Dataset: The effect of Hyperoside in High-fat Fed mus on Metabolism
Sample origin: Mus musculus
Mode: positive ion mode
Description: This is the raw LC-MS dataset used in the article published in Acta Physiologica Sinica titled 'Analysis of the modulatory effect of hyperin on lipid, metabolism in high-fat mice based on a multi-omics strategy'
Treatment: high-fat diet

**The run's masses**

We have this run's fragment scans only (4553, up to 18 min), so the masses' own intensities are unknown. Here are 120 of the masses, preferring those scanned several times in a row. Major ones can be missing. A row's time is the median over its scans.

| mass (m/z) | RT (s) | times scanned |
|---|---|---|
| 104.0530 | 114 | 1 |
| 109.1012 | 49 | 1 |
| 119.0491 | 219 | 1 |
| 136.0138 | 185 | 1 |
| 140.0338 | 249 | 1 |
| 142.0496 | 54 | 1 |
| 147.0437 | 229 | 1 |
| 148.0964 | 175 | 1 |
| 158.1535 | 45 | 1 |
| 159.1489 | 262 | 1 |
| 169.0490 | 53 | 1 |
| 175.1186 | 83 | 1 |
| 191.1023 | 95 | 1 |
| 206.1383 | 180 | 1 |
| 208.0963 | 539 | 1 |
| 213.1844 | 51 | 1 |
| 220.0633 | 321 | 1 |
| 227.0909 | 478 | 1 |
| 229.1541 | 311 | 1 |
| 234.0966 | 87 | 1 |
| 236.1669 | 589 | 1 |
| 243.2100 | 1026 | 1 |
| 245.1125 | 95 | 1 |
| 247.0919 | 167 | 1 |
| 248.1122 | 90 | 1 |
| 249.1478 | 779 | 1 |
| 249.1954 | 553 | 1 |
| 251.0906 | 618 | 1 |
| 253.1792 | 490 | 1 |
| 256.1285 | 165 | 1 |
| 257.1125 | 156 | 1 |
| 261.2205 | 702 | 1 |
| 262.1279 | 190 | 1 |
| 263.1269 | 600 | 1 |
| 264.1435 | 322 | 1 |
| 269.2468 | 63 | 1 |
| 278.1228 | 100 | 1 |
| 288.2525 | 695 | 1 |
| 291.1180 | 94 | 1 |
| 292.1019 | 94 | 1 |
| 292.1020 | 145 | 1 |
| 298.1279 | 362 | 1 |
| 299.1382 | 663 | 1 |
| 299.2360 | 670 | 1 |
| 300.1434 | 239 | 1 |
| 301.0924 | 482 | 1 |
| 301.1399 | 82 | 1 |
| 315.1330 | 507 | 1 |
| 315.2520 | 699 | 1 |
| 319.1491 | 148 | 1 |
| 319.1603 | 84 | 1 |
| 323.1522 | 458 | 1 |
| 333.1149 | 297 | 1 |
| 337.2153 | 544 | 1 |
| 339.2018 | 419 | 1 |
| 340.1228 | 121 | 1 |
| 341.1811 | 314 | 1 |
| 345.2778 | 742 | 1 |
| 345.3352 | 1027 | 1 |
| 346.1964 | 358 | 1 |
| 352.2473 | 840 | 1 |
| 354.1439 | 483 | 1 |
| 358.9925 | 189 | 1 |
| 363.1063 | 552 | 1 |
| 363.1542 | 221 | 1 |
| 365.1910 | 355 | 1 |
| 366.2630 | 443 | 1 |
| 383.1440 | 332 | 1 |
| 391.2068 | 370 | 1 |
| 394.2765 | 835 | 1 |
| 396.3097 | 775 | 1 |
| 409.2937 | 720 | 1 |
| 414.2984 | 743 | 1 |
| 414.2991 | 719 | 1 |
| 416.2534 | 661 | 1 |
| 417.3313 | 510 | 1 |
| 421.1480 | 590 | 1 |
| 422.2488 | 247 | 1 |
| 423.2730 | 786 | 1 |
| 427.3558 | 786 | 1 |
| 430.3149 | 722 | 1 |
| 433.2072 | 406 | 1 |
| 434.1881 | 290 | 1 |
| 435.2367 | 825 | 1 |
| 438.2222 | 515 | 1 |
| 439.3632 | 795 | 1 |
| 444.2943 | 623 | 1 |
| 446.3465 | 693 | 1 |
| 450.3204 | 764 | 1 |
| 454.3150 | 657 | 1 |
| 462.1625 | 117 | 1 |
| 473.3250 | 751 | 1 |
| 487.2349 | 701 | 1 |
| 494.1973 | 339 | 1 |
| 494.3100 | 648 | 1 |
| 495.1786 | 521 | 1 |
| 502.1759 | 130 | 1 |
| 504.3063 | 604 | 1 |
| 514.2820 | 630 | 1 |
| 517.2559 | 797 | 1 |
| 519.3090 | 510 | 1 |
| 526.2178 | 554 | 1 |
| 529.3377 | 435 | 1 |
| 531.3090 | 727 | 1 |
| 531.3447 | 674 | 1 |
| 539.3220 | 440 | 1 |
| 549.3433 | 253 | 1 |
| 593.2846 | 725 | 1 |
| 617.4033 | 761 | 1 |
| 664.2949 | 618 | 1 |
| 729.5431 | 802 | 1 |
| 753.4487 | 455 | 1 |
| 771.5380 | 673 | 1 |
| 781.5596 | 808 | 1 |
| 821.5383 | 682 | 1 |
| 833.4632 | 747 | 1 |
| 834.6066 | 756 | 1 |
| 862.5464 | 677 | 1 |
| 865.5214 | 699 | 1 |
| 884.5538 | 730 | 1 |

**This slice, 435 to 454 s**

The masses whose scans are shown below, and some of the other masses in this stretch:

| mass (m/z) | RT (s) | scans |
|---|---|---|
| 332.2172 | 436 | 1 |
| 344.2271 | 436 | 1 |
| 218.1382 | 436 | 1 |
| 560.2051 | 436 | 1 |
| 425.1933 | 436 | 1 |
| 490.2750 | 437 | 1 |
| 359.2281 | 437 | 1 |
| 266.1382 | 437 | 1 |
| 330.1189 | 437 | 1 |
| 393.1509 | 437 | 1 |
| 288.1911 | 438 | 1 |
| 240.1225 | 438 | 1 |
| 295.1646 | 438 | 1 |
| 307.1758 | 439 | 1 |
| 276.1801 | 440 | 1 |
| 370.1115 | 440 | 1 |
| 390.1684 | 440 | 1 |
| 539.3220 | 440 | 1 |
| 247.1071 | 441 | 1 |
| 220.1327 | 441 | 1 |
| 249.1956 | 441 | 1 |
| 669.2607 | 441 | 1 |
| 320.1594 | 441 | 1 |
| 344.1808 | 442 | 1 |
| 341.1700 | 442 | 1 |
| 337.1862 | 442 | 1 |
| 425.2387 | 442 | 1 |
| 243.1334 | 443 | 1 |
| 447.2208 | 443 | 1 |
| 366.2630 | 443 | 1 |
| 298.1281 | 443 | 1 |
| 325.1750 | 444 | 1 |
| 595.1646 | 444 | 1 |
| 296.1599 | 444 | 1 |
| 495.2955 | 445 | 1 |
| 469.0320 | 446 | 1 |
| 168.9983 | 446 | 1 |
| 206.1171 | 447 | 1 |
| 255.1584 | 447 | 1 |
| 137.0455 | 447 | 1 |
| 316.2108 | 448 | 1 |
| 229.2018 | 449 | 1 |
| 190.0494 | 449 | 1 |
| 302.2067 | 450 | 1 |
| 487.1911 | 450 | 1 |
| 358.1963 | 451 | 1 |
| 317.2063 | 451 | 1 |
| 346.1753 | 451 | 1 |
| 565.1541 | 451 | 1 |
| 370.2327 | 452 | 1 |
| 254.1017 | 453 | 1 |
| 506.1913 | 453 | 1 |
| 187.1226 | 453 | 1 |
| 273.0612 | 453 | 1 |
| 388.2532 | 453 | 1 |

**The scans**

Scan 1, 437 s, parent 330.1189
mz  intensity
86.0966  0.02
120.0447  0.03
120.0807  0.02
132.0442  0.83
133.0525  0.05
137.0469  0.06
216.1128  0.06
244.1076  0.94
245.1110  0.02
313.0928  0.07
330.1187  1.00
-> Ion C15H16N5O4+; neutral C15H15N5O4, RDBE 11; structure open.
Assigned peaks:
- 132.0442 C8H6NO+
- 216.1128 C12H14N3O+
- 244.1076 C13H14N3O2+ (C2H2N2O2 lost)
- 313.0928 C15H13N4O4+ (NH3 lost)
- 330.1187 C15H16N5O4+ (precursor)

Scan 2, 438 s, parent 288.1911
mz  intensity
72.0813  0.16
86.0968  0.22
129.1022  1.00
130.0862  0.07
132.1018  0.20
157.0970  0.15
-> C13H26N3O4+; most likely C13H25N3O4 as [M+H]+. No structure assigned. (p = 0.99). Class: Carboxylic acids and derivatives.
Ranked candidates for C13H25N3O4 [M+H]+:
- Gly-Val-Leu, CC(C)CC(NC(=O)C(NC(=O)CN)C(C)C)C(=O)O: 32%
- Gly-Val-Ile, CCC(C)C(NC(=O)C(NC(=O)CN)C(C)C)C(=O)O: 7%
- none of these: 61%
Assigned peaks:
- 72.0813 C4H10N+
- 86.0968 C5H12N+
- 129.1022 C6H13N2O+
- 130.0862 C6H12NO2+
- 132.1018 C6H14NO2+
- 157.0970 C7H13N2O2+

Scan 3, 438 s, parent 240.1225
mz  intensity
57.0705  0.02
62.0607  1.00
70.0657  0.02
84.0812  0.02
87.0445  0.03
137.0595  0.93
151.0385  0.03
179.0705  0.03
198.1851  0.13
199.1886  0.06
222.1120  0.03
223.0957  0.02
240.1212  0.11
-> C12H18NO4+; most likely C12H17NO4 as [M+H]+. No structure assigned. (p = 0.99). Class: Phenols.
Ranked candidates for C12H17NO4 [M+H]+:
- COc1cc(CCC(=O)NCCO)ccc1O (in silico): 17%
- COc1cc(CCC(=O)OCCN)ccc1O (in silico): 5%
- none of these: 78%
Assigned peaks:
- 62.0607 C2H8NO+
- 137.0595 C8H9O2+
- 240.1212 C12H18NO4+ (precursor)

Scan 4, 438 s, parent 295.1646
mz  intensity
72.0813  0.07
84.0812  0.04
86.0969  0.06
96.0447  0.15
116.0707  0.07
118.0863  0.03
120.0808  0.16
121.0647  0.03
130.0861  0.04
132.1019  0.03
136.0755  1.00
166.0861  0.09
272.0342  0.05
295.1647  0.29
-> Level 3: C15H22N2O4 | [M+H]+ | H-Tyr-Leu-OH or isomer | C(C)(C)CC(NC(=O)C(N)Cc1ccc(O)cc1)C(=O)O. Class: Organic acids and derivatives > Carboxylic acids and derivatives.
Assigned peaks:
- 72.0813 C4H10N+
- 84.0812 C5H10N+
- 86.0969 C5H12N+
- 120.0808 C8H10N+
- 121.0647 C8H9O+
- 130.0861 C6H12NO2+
- 132.1019 C6H14NO2+
- 136.0755 C8H10NO+
- 166.0861 C9H12NO2+
- 295.1647 C15H23N2O4+ (precursor)

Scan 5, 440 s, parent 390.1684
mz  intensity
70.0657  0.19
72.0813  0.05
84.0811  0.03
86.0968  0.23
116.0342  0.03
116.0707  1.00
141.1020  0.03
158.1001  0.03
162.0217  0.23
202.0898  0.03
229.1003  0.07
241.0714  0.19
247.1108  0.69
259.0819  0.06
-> C16H28N3O6S+; most likely C16H27N3O6S as [M+H]+. No structure assigned. (p = 0.94). Class: Carboxylic acids and derivatives.
Assigned peaks:
- 70.0657 C4H8N+
- 72.0813 C4H10N+
- 86.0968 C5H12N+
- 116.0707 C5H10NO2+
- 162.0217 C5H8NO3S+
- 229.1003 C10H17N2O2S+
- 241.0714 C11H13O6+
- 247.1108 C10H19N2O3S+

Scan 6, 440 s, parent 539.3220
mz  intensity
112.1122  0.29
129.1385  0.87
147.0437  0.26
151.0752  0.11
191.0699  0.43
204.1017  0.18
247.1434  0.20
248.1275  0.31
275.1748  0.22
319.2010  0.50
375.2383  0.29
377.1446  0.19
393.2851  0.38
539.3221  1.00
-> C30H43N4O5+; most likely C30H42N4O5 as [M+H]+. No structure assigned. (p = 0.78).
Ranked candidates for C30H42N4O5 [M+H]+:
- COc1ccc(C=CC(=O)N2CCCCNCCCNC(c3ccc(O)cc3)CC(=O)NCCC2)cc1OC (in silico): 11%
- none of these: 89%
Assigned peaks:
- 112.1122 C7H14N+
- 129.1385 C7H17N2+
- 147.0437 C9H7O2+
- 151.0752 C9H11O2+
- 191.0699 C11H11O3+
- 204.1017 C12H14NO2+
- 247.1434 C14H19N2O2+
- 248.1275 C14H18NO3+
- 275.1748 C16H23N2O2+
- 319.2010 C18H27N2O3+
- 375.2383 C20H31N4O3+
- 393.2851 C21H37N4O3+
- 539.3221 C30H43N4O5+ (precursor)

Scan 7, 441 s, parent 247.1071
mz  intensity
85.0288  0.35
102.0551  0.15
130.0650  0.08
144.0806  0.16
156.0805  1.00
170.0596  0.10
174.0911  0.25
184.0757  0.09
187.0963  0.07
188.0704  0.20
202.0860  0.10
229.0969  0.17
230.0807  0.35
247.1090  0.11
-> Ion formula C13H15N2O3+; adduct and structure open. May be an in-source fragment. (p = 1.00).
Assigned peaks:
- 85.0288 C4H5O2+
- 102.0551 C4H8NO2+
- 130.0650 C9H8N+
- 144.0806 C10H10N+
- 156.0805 C11H10N+ (C2H5NO3 lost)
- 170.0596 C11H8NO+ (C2H7NO2 lost)
- 174.0911 C11H12NO+ (C2H3NO2 lost)
- 184.0757 C12H10NO+ (CH5NO2 lost)
- 188.0704 C11H10NO2+ (C2H5NO lost)
- 202.0860 C12H12NO2+ (CH3NO lost)
- 229.0969 C13H13N2O2+ (H2O lost)
- 230.0807 C13H12NO3+ (NH3 lost)
- 247.1090 C13H15N2O3+ (precursor)

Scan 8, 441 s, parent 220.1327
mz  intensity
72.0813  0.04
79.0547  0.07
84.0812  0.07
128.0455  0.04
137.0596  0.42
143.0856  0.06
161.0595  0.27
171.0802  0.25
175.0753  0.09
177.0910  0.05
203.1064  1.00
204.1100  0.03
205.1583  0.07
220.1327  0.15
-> Ion formula C13H18NO2+; adduct and structure open. (p = 0.98).
Assigned peaks:
- 79.0547 C6H7+
- 84.0812 C5H10N+
- 137.0596 C8H9O2+ (C5H9N lost)
- 143.0856 C11H11+ (C2H7NO2 lost)
- 161.0595 C10H9O2+ (C3H9N lost)
- 171.0802 C12H11O+
- 175.0753 C11H11O2+ (C2H7N lost)
- 177.0910 C11H13O2+ (C2H5N lost)
- 203.1064 C13H15O2+ (NH3 lost)
- 220.1327 C13H18NO2+ (precursor)

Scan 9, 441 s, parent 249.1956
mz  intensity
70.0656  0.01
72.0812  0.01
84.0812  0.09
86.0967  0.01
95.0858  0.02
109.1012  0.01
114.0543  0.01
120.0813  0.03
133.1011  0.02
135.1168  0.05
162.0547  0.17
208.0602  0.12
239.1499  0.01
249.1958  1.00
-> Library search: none. Formula: undetermined. Fragments with one fitting formula: 135.1168 C10H15+, 133.1011 C10H13+, 109.1012 C8H13+, 95.0858 C7H11+, 84.0812 C5H10N+, 72.0812 C4H10N+.

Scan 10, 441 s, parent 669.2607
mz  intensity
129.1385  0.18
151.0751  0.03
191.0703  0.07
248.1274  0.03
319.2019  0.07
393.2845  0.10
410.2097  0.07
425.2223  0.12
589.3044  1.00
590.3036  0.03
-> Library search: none. Formula: undetermined. Precursor loses SO3 to 589.3044. Fragments with one fitting formula: 129.1385 C7H17N2+.

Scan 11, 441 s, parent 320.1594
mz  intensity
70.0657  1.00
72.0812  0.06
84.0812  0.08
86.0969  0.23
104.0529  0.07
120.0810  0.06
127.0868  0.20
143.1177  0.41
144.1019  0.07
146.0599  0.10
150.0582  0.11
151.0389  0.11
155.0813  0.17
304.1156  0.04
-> Tentative composition C16H22N3O4+. (p = 0.72).
Ranked candidates for C16H21N3O4 [M+H]+:
- Pro-Gly-Phe, O=C(CNC(=O)C1CCCN1)NC(Cc1ccccc1)C(=O)O: 13%
- Phe-Pro-Gly, NC(Cc1ccccc1)C(=O)N1CCCC1C(=O)NCC(=O)O: 8%
- Gly-Pro-Phe, NCC(=O)N1CCCC1C(=O)NC(Cc1ccccc1)C(=O)O: 6%
- none of these: 73%
Assigned peaks:
- 70.0657 C4H8N+
- 72.0812 C4H10N+
- 84.0812 C5H10N+
- 86.0969 C5H12N+
- 120.0810 C8H10N+
- 127.0868 C6H11N2O+
- 143.1177 C7H15N2O+
- 144.1019 C7H14NO2+
- 146.0599 C9H8NO+
- 151.0389 C8H7O3+
- 155.0813 C7H11N2O2+

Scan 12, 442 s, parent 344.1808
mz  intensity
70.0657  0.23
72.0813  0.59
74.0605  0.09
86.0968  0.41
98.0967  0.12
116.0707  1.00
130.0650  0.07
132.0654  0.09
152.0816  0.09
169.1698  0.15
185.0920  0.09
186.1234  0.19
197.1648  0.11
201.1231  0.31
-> C15H26N3O6+; most likely C15H25N3O6 as [M+H]+. No structure assigned. (p = 0.95). Class: Carboxylic acids and derivatives.
Ranked candidates for C15H25N3O6 [M+H]+:
- Asp-Ile-Pro, CCC(C)C(NC(=O)C(N)CC(=O)O)C(=O)N1CCCC1C(=O)O: 6%
- Asp-Leu-Pro, CC(C)CC(NC(=O)C(N)CC(=O)O)C(=O)N1CCCC1C(=O)O: 4%
- none of these: 90%
Assigned peaks:
- 70.0657 C4H8N+
- 72.0813 C4H10N+
- 74.0605 C3H8NO+
- 86.0968 C5H12N+
- 98.0967 C6H12N+
- 116.0707 C5H10NO2+
- 130.0650 C9H8N+
- 132.0654 C5H10NO3+
- 152.0816 C7H10N3O+
- 169.1698 C10H21N2+
- 185.0920 C8H13N2O3+
- 186.1234 C8H16N3O2+
- 197.1648 C11H21N2O+
- 201.1231 C9H17N2O3+

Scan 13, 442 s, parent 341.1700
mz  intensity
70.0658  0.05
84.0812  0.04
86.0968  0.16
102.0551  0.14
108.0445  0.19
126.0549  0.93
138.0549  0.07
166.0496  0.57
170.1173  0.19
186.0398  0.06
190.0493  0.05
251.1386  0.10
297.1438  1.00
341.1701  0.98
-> Ion formula C16H25N2O6+; adduct and structure open. (p = 0.96).
Assigned peaks:
- 70.0658 C4H8N+
- 86.0968 C5H12N+
- 102.0551 C4H8NO2+
- 108.0445 C6H6NO+
- 126.0549 C6H8NO2+
- 138.0549 C7H8NO2+
- 166.0496 C8H8NO3+
- 170.1173 C9H16NO2+
- 186.0398 C7H8NO5+
- 251.1386 C13H19N2O3+ (C3H6O3 lost)
- 297.1438 C14H21N2O5+ (C2H4O lost)
- 341.1701 C16H25N2O6+ (precursor)

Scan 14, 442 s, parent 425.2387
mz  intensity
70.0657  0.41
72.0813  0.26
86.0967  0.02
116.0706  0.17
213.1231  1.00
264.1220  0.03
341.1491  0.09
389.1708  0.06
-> Ion formula C20H33N4O6+; adduct and structure open. (p = 0.99). Class: Polypeptides.
Assigned peaks:
- 70.0657 C4H8N+
- 72.0813 C4H10N+
- 116.0706 C5H10NO2+
- 213.1231 C10H17N2O3+

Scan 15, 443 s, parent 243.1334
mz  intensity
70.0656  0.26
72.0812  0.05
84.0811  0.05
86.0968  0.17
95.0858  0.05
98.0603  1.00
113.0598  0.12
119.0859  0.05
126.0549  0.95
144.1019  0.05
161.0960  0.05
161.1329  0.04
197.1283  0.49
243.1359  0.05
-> C11H19N2O4+; most likely C11H18N2O4 as [M+H]+. No structure assigned. (p = 0.96). Class: Carboxylic acids and derivatives.
Ranked candidates for C11H18N2O4 [M+H]+:
- CC(C)C(NC(=O)CN1CCCC1=O)C(=O)O: 8%
- CC(C)C(NC(=O)C1CCCN1C=O)C(=O)O (in silico): 5%
- none of these: 87%
Assigned peaks:
- 70.0656 C4H8N+
- 72.0812 C4H10N+
- 84.0811 C5H10N+
- 86.0968 C5H12N+
- 95.0858 C7H11+
- 98.0603 C5H8NO+
- 113.0598 C6H9O2+
- 119.0859 C9H11+
- 126.0549 C6H8NO2+
- 144.1019 C7H14NO2+ (C4H5NO2 lost)
- 197.1283 C10H17N2O2+ (CH2O2 lost)
- 243.1359 C11H19N2O4+ (precursor)

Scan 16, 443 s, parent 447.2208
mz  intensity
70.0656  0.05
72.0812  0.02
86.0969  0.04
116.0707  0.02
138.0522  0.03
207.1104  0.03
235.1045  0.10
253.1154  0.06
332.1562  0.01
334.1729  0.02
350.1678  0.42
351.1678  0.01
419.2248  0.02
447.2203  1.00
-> C20H32N4NaO6+; most likely C20H32N4O6 as [M+Na]+. No structure assigned. (p = 0.96). Class: Polypeptides.
Assigned peaks:
- 70.0656 C4H8N+
- 72.0812 C4H10N+
- 86.0969 C5H12N+
- 116.0707 C5H10NO2+
- 138.0522 C5H9NNaO2+
- 207.1104 C9H16N2NaO2+
- 253.1154 C10H18N2NaO4+
- 334.1729 C15H25N3NaO4+
- 350.1678 C15H25N3NaO5+ (C5H7NO lost)
- 447.2203 C20H32N4NaO6+ (precursor)

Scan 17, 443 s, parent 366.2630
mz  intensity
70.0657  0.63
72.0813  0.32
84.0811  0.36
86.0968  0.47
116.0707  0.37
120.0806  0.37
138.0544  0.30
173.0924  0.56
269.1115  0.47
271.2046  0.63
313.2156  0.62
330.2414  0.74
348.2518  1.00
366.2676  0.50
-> Ion formula C21H36NO4+; adduct and structure open. (p = 0.97).
Assigned peaks:
- 70.0657 C4H8N+
- 72.0813 C4H10N+
- 84.0811 C5H10N+
- 86.0968 C5H12N+
- 116.0707 C5H10NO2+
- 120.0806 C8H10N+
- 138.0544 C7H8NO2+
- 271.2046 C19H27O+
- 313.2156 C21H29O2+ (2 H2O + NH3 lost)
- 366.2676 C21H36NO4+ (precursor)

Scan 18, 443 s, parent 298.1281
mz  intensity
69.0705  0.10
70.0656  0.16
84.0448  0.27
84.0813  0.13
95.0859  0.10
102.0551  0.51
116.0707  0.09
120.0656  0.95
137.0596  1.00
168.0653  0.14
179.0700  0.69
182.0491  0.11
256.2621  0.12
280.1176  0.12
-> C14H20NO6+; most likely C14H19NO6 as [M+H]+. No structure assigned. (p = 0.96).
Ranked candidates for C14H19NO6 [M+H]+:
- COc1cc(CCC(=O)NC(C(=O)O)C(C)O)ccc1O (in silico): 14%
- COc1ccc(CCC(=O)NC(C(=O)O)C(C)O)cc1O (in silico): 3%
- none of these: 83%
Assigned peaks:
- 69.0705 C5H9+
- 70.0656 C4H8N+
- 84.0448 C4H6NO+
- 84.0813 C5H10N+
- 95.0859 C7H11+
- 102.0551 C4H8NO2+
- 116.0707 C5H10NO2+
- 120.0656 C4H10NO3+
- 137.0596 C8H9O2+
- 168.0653 C8H10NO3+
- 179.0700 C10H11O3+
- 280.1176 C14H18NO5+ (H2O lost)

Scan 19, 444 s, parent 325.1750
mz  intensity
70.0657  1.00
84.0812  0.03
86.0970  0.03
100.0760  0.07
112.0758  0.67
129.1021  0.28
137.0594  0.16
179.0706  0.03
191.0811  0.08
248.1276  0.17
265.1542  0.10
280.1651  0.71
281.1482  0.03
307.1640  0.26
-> Tentative composition C16H25N2O5+. (p = 0.78).
Assigned peaks:
- 70.0657 C4H8N+
- 100.0760 C5H10NO+
- 112.0758 C6H10NO+
- 129.1021 C6H13N2O+
- 137.0594 C8H9O2+
- 191.0811 C10H11N2O2+
- 248.1276 C14H18NO3+ (C2H7NO2 lost)
- 265.1542 C14H21N2O3+ (C2H4O2 lost)
- 307.1640 C16H23N2O4+ (H2O lost)

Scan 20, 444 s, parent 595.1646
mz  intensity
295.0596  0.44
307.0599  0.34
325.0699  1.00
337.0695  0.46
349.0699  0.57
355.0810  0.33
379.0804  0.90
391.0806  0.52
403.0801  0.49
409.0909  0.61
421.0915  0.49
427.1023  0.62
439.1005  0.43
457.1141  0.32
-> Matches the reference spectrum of Vicenin 2. Formula C27H30O15, ion [M+H]+, structure O=c1cc(-c2ccc(O)cc2)oc2c(C3OC(CO)C(O)C(O)C3O)c(O)c(C3OC(CO)C(O)C(O)C3O)c(O)c12. Class: Flavonoids.
Assigned peaks:
- 295.0596 C17H11O5+
- 307.0599 C18H11O5+
- 325.0699 C18H13O6+
- 337.0695 C19H13O6+
- 355.0810 C19H15O7+
- 427.1023 C22H19O9+
- 457.1141 C23H21O10+

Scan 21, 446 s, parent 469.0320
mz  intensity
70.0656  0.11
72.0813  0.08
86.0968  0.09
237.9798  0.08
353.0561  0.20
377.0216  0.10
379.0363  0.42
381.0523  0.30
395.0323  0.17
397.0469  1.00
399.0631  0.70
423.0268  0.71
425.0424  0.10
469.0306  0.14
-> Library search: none. Formula: undetermined. Precursor loses CO2 to 425.0424, CH2O2 to 423.0268, C2H2O3 to 395.0323. Fragments with one fitting formula: 86.0968 C5H12N+.

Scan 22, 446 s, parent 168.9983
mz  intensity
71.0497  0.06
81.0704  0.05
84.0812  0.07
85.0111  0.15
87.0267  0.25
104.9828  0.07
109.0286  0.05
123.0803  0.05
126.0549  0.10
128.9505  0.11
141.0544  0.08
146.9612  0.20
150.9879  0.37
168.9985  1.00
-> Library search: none. Formula: undetermined. Precursor loses H2O to 150.9879, CH2O2 + H2O to 104.9828.

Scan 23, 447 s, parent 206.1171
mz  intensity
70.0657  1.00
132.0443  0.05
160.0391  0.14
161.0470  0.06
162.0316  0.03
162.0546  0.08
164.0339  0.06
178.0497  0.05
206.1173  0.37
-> C12H16NO2+; most likely C12H15NO2 as [M+H]+. No structure assigned. (p = 0.85).
Ranked candidates for C12H15NO2 [M+H]+:
- (3-methylphenyl) pyrrolidine-2-carboxylate, Cc1cccc(OC(=O)C2CCCN2)c1: 38%
- (4-methylphenyl) pyrrolidine-2-carboxylate, Cc1ccc(OC(=O)C2CCCN2)cc1: 8%
- none of these: 54%
Assigned peaks:
- 70.0657 C4H8N+
- 132.0443 C8H6NO+ (C4H10O lost)
- 162.0546 C9H8NO2+ (C3H8 lost)
- 206.1173 C12H16NO2+ (precursor)

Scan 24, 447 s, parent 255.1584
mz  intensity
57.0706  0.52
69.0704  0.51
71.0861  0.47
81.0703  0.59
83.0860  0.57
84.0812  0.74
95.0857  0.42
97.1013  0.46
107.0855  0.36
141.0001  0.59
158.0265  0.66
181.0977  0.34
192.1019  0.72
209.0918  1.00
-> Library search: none. Formula: undetermined. Fragments with one fitting formula: 107.0855 C8H11+, 97.1013 C7H13+, 95.0857 C7H11+, 84.0812 C5H10N+, 81.0703 C6H9+.

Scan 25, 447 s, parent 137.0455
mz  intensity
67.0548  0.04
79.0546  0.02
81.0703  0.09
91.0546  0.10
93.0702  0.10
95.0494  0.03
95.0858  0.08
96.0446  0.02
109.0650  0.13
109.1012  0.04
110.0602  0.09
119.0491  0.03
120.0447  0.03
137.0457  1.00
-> Ion formula C5H5N4O+; adduct and structure open.

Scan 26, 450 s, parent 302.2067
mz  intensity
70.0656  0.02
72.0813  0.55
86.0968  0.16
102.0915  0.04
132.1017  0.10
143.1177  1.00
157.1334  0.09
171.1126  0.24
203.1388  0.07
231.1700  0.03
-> C14H28N3O4+; most likely C14H27N3O4 as [M+H]+. No structure assigned. (p = 0.99).
Ranked candidates for C14H27N3O4 [M+H]+:
- Ala-Val-Ile, CCC(C)C(NC(=O)C(NC(=O)C(C)N)C(C)C)C(=O)O: 18%
- Ala-Val-Leu, CC(C)CC(NC(=O)C(NC(=O)C(C)N)C(C)C)C(=O)O: 12%
- none of these: 70%
Assigned peaks:
- 72.0813 C4H10N+
- 86.0968 C5H12N+
- 132.1017 C6H14NO2+
- 143.1177 C7H15N2O+
- 157.1334 C8H17N2O+
- 171.1126 C8H15N2O2+
- 203.1388 C9H19N2O3+ (C5H9NO lost)

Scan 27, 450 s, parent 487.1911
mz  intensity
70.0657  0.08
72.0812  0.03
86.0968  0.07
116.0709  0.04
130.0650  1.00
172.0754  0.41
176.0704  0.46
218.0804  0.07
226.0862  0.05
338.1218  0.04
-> C21H31N2O11+; most likely C21H27NO11 as [M+NH4]+. No structure assigned. (p = 0.98).
Assigned peaks:
- 70.0657 C4H8N+
- 86.0968 C5H12N+
- 130.0650 C9H8N+
- 172.0754 C11H10NO+
- 176.0704 C10H10NO2+
- 218.0804 C12H12NO3+
- 226.0862 C14H12NO2+

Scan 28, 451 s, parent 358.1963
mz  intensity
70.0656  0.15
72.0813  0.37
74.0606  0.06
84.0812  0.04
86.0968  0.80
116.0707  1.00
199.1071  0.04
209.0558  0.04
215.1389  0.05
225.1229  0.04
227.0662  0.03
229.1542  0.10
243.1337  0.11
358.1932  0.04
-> C16H28N3O6+; most likely C16H27N3O6 as [M+H]+. No structure assigned. (p = 0.93). Class: Carboxylic acids and derivatives.
Ranked candidates for C16H27N3O6 [M+H]+:
- CCC(C)C(NC(=O)C(CO)NC(C)=O)C(=O)N1CCCC1C(=O)O (in silico): 12%
- none of these: 88%
Assigned peaks:
- 70.0656 C4H8N+
- 72.0813 C4H10N+
- 74.0606 C3H8NO+
- 86.0968 C5H12N+
- 116.0707 C5H10NO2+
- 199.1071 C9H15N2O3+
- 215.1389 C10H19N2O3+
- 229.1542 C11H21N2O3+
- 243.1337 C11H19N2O4+
- 358.1932 C16H28N3O6+ (precursor)

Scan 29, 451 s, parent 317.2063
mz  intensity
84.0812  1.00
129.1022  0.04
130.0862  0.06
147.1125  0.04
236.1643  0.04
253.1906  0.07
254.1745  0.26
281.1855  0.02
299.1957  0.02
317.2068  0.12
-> C15H29N2O5+; most likely C15H28N2O5 as [M+H]+. No structure assigned. (p = 1.00). Class: Carboxylic acids and derivatives.
Ranked candidates for C15H28N2O5 [M+H]+:
- 9-[[(5S)-5-amino-5-carboxypentyl]amino]-9-oxononanoic acid, NC(CCCCNC(=O)CCCCCCCC(=O)O)C(=O)O: 34%
- 9-[[(1S)-5-amino-1-carboxypentyl]amino]-9-oxononanoic acid, NCCCCC(NC(=O)CCCCCCCC(=O)O)C(=O)O (in silico): 13%
- none of these: 53%
Assigned peaks:
- 84.0812 C5H10N+
- 129.1022 C6H13N2O+
- 130.0862 C6H12NO2+
- 147.1125 C6H15N2O2+
- 236.1643 C14H22NO2+
- 253.1906 C14H25N2O2+ (CH2O2 + H2O lost)
- 254.1745 C14H24NO3+ (CH5NO2 lost)
- 317.2068 C15H29N2O5+ (precursor)

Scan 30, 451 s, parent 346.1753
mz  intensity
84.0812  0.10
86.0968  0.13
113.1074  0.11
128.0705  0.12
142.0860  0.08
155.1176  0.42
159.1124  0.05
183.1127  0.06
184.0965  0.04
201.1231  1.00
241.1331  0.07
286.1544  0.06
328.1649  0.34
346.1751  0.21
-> Tentative composition C18H24N3O4+. (p = 0.70).
Ranked candidates for C18H23N3O4 [M+H]+:
- CC(=O)NC(CCCCNCC(=O)c1c[nH]c2ccccc12)C(=O)O (in silico): 16%
- none of these: 84%
Assigned peaks:
- 84.0812 C5H10N+
- 86.0968 C5H12N+
- 113.1074 C6H13N2+
- 128.0705 C6H10NO2+
- 142.0860 C7H12NO2+
- 155.1176 C8H15N2O+
- 159.1124 C7H15N2O2+
- 183.1127 C9H15N2O2+
- 184.0965 C9H14NO3+
- 201.1231 C9H17N2O3+
- 241.1331 C15H17N2O+
- 286.1544 C16H20N3O2+ (C2H4O2 lost)
- 328.1649 C18H22N3O3+ (H2O lost)
- 346.1751 C18H24N3O4+ (precursor)

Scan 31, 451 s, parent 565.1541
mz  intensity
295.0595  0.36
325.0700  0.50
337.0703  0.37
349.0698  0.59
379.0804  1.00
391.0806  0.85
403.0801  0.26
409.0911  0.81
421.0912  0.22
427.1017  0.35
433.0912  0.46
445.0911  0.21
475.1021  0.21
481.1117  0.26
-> Ion formula C26H29O14+; adduct and structure open. (p = 1.00). Class: Flavonoids.
Assigned peaks:
- 295.0595 C17H11O5+
- 325.0700 C18H13O6+
- 337.0703 C19H13O6+
- 403.0801 C23H15O7+
- 421.0912 C23H17O8+
- 427.1017 C22H19O9+
- 433.0912 C24H17O8+
- 445.0911 C25H17O8+
- 475.1021 C26H19O9+
- 481.1117 C25H21O10+

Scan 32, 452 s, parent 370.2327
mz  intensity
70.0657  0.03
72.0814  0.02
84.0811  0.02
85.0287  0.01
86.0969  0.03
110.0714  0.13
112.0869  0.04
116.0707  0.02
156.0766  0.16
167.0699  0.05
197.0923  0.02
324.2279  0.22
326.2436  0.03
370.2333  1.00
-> Tentative composition C18H32N3O5+. (p = 0.84).
Assigned peaks:
- 70.0657 C4H8N+
- 72.0814 C4H10N+
- 84.0811 C5H10N+
- 85.0287 C4H5O2+
- 86.0969 C5H12N+
- 110.0714 C5H8N3+
- 112.0869 C5H10N3+
- 116.0707 C5H10NO2+
- 156.0766 C6H10N3O2+
- 167.0699 C9H11O3+
- 197.0923 C9H13N2O3+
- 324.2279 C17H30N3O3+ (CH2O2 lost)
- 326.2436 C17H32N3O3+ (CO2 lost)
- 370.2333 C18H32N3O5+ (precursor)

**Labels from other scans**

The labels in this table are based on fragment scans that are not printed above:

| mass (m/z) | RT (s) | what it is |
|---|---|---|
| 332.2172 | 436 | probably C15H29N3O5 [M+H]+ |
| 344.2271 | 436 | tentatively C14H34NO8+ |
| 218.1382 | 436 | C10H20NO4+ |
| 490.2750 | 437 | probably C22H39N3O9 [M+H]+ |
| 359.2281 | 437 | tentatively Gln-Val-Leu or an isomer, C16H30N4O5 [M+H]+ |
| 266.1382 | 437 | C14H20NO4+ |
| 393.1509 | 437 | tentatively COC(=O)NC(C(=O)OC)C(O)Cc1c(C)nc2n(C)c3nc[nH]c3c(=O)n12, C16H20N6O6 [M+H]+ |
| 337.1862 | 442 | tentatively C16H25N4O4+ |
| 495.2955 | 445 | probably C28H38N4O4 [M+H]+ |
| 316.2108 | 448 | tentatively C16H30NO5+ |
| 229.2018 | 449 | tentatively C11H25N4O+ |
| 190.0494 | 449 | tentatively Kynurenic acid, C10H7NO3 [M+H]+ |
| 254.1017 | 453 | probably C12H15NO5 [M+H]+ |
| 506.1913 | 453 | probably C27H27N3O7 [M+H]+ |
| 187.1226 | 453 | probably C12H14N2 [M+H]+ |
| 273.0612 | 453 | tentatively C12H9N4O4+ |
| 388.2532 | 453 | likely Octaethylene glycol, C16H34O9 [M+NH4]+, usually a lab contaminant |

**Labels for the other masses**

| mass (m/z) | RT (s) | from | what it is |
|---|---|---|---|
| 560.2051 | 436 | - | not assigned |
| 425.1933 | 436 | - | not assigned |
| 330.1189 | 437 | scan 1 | C15H16N5O4+ |
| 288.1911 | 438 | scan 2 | probably C13H25N3O4 [M+H]+ |
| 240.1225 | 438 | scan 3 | probably C12H17NO4 [M+H]+ |
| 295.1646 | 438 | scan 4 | tentatively H-Tyr-Leu-OH or an isomer, C15H22N2O4 [M+H]+ |
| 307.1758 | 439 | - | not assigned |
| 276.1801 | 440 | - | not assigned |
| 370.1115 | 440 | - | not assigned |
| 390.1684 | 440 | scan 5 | probably C16H27N3O6S [M+H]+ |
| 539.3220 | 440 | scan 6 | probably C30H42N4O5 [M+H]+ |
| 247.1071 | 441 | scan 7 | C13H15N2O3+ |
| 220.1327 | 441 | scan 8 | C13H18NO2+ |
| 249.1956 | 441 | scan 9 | not assigned |
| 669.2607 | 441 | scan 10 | not assigned |
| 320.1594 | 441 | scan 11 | tentatively C16H22N3O4+ |
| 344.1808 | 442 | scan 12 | probably C15H25N3O6 [M+H]+ |
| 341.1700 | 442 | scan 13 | C16H25N2O6+ |
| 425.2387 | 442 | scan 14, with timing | probably [M+H]+ of the molecule that gives 447.2208 (C20H32N4O6) |
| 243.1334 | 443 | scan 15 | probably C11H18N2O4 [M+H]+ |
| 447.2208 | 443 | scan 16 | probably C20H32N4O6 [M+Na]+ |
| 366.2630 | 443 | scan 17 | C21H36NO4+ |
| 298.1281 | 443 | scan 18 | probably C14H19NO6 [M+H]+ |
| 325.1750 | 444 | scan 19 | tentatively C16H25N2O5+ |
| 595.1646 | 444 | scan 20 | putatively Vicenin 2, C27H30O15 [M+H]+ |
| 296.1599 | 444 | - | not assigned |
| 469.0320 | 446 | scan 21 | not assigned |
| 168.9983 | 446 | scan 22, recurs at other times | not assigned (perhaps background, or a peak's tail) |
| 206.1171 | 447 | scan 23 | probably C12H15NO2 [M+H]+ |
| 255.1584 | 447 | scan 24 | not assigned |
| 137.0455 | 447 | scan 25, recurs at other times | probably C5H5N4O+ (perhaps background, or a peak's tail) |
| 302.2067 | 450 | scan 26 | probably C14H27N3O4 [M+H]+ |
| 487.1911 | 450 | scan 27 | probably C21H27NO11 [M+NH4]+ |
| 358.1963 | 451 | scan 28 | probably C16H27N3O6 [M+H]+ |
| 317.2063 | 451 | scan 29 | probably C15H28N2O5 [M+H]+ |
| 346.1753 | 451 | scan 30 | tentatively C18H24N3O4+ |
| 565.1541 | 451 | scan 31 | C26H29O14+ |
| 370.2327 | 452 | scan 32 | tentatively C18H32N3O5+ |

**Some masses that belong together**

- At 443 s, 2 masses probably come from one molecule, C20H32N4O6: 447.2208 [M+Na]+ and 425.2387 [M+H]+.